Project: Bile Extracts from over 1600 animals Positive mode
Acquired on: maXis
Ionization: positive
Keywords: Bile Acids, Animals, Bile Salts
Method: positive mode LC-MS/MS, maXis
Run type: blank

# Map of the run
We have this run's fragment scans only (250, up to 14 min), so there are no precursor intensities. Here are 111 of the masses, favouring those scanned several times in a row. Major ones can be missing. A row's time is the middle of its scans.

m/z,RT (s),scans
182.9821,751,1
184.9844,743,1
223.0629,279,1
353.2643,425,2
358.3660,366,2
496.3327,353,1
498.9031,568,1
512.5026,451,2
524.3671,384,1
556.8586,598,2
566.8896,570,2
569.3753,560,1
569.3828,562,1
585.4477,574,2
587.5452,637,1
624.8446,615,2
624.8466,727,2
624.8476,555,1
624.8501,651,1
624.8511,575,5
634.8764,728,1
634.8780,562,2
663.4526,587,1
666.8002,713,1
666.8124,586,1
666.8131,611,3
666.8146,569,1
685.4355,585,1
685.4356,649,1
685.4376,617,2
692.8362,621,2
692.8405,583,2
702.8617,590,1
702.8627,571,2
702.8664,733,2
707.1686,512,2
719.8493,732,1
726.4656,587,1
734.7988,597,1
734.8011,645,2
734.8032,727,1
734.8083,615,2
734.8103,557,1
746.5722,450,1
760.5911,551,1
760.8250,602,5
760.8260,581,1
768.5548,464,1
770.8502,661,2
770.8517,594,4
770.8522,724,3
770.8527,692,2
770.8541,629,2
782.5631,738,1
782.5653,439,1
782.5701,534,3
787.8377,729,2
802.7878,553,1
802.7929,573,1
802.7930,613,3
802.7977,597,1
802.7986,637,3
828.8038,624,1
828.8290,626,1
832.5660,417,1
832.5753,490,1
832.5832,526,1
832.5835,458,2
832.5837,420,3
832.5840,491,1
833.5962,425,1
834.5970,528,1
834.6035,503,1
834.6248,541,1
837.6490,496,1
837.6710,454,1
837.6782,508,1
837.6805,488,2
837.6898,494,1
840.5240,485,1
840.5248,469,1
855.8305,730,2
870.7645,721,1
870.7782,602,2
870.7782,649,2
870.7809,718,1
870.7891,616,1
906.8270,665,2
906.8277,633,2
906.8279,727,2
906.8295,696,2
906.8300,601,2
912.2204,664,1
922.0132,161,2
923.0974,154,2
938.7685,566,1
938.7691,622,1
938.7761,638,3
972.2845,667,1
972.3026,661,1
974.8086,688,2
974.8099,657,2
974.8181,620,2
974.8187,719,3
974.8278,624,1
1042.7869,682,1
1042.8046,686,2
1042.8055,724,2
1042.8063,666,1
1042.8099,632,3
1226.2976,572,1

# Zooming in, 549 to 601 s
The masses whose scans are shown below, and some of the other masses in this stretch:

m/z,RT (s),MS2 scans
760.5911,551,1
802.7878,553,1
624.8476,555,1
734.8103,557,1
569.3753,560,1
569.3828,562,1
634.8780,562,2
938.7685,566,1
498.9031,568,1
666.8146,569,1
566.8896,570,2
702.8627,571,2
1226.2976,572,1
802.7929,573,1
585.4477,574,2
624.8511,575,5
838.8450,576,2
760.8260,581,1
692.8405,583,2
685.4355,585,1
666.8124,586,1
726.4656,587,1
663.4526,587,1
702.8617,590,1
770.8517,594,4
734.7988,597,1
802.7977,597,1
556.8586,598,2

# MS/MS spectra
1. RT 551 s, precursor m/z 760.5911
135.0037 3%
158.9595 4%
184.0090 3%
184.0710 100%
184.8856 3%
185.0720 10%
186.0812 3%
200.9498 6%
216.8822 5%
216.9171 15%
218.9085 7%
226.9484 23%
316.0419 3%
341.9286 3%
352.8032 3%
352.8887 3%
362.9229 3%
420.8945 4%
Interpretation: Composition C42H83NO8P+; not identified further. (p = 0.96) Likely class: Glycerophospholipids. This scan alone may not settle the call.

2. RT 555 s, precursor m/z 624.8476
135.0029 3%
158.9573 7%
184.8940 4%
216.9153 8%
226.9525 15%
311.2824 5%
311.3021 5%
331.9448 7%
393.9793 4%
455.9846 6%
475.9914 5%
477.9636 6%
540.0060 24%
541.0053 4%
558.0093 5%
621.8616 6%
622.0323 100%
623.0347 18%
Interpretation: Likely inorganic or metal-containing ion. This scan alone may not settle the call. (p = 0.77)

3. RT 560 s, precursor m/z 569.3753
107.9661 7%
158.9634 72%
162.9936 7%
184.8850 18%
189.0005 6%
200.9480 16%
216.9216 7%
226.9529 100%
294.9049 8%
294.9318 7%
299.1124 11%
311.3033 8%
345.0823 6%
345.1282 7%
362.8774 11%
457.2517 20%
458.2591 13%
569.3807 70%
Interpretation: Ion formula probably C33H54NaO6+. This ion alone may not settle the call. Much of the strong signal is not assigned to this ion.

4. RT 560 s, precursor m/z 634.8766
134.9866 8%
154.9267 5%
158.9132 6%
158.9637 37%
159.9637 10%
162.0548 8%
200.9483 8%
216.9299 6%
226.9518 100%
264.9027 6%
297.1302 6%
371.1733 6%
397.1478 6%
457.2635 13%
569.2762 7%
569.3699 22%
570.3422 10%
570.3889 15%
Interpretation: Likely salt cluster ion. This scan alone may not settle the call. (p = 0.78)

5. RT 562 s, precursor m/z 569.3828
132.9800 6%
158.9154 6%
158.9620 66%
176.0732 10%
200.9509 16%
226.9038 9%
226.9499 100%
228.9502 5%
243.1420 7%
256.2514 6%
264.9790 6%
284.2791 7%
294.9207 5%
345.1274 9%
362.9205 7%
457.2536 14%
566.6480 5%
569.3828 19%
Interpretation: Ion formula probably C33H54NaO6+. This ion alone may not settle the call. Much of the strong signal is not assigned to this ion.

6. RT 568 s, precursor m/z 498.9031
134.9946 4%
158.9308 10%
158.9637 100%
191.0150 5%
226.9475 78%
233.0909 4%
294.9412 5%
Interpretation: Likely salt cluster ion. (p = 0.80)

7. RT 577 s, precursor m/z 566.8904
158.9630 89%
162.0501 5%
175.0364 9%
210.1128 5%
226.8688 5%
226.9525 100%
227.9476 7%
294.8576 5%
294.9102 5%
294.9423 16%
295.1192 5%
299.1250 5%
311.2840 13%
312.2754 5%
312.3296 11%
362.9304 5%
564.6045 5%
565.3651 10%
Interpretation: Likely salt cluster ion. (p = 0.53)

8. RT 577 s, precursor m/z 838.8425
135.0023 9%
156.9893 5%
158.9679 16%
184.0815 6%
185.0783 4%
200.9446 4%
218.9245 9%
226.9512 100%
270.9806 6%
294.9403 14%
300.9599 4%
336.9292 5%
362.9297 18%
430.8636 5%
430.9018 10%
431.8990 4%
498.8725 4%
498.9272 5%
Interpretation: Likely salt cluster ion. This scan alone may not settle the call. (p = 0.88)

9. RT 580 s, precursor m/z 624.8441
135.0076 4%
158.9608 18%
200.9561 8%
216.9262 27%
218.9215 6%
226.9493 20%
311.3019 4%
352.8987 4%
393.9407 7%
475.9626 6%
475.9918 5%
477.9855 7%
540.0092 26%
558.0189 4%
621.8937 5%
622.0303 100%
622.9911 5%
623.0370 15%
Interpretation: Likely inorganic or metal-containing ion. This scan alone may not settle the call. (p = 0.78)

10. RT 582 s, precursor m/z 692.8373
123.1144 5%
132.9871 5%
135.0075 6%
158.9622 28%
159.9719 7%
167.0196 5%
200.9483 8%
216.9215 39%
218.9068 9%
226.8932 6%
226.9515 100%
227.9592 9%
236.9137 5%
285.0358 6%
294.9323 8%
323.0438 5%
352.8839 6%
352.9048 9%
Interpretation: Likely inorganic or metal-containing ion. (p = 0.80)

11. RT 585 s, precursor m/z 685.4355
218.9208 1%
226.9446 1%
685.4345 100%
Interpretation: Composition C42H63NaO4P+; not identified further. This ion alone may not settle the call.

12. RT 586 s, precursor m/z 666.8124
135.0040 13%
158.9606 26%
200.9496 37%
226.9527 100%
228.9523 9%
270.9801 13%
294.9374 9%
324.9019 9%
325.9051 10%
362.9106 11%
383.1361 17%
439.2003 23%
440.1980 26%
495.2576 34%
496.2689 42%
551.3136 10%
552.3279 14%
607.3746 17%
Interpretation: Likely inorganic or metal-containing ion. This scan alone may not settle the call. (p = 0.78)

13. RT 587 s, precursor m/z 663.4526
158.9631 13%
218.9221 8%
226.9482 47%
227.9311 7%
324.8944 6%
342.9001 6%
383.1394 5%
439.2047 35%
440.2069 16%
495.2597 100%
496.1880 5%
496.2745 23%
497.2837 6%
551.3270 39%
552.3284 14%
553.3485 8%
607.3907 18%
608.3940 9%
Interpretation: [M+H]+ of C42H63O4P, probably Tris(2,4-di-tert-butylphenyl)phosphate, CC(C)(C)c1ccc(OP(=O)(Oc2ccc(C(C)(C)C)cc2C(C)(C)C)Oc2ccc(C(C)(C)C)cc2C(C)(C)C)c(C(C)(C)C)c1. Much of the strong signal is not assigned to this ion.

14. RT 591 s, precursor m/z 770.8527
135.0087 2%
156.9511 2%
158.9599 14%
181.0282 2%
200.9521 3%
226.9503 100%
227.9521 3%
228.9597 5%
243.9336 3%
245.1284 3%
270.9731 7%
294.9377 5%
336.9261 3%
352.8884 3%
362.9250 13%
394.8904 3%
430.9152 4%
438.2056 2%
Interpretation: Likely salt cluster ion. This scan alone may not settle the call. (p = 0.88)

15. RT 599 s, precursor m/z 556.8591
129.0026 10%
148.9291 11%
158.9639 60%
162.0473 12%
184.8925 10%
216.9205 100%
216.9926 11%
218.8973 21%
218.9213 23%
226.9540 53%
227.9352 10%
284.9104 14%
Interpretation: Likely inorganic or metal-containing ion. (p = 0.80)

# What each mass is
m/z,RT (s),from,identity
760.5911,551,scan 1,probably C42H83NO8P+
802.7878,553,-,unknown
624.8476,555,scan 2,probably an inorganic or metal-containing ion
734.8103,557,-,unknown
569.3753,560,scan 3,tentatively C33H54NaO6+ (the spectrum may be mixed)
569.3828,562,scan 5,tentatively C33H54NaO6+ (the spectrum may be mixed)
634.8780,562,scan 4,probably a salt cluster ion
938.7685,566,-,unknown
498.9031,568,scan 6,probably a salt cluster ion
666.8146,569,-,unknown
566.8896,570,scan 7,probably a salt cluster ion
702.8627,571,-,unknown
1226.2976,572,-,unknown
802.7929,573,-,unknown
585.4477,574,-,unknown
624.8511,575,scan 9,probably an inorganic or metal-containing ion
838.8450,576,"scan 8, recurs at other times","probably a salt cluster ion (perhaps background, or a peak's tail)"
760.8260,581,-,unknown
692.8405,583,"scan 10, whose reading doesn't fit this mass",unknown
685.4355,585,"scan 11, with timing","probably [M+Na]+ of the molecule that gives 663.4526 (likely Tris(2,4-di-tert-butylphenyl)phosphate), usually a lab contaminant"
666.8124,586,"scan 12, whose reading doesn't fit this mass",unknown
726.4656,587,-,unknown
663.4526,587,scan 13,"likely Tris(2,4-di-tert-butylphenyl)phosphate, C42H63O4P [M+H]+ (the spectrum may be mixed), usually a lab contaminant"
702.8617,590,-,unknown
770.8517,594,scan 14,probably a salt cluster ion
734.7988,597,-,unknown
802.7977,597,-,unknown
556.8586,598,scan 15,probably an inorganic or metal-containing ion

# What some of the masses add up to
- At 587 s, 2 masses probably come from one molecule, likely Tris(2,4-di-tert-butylphenyl)phosphate (C42H63O4P), usually a lab contaminant: 663.4526 [M+H]+ and 685.4355 [M+Na]+.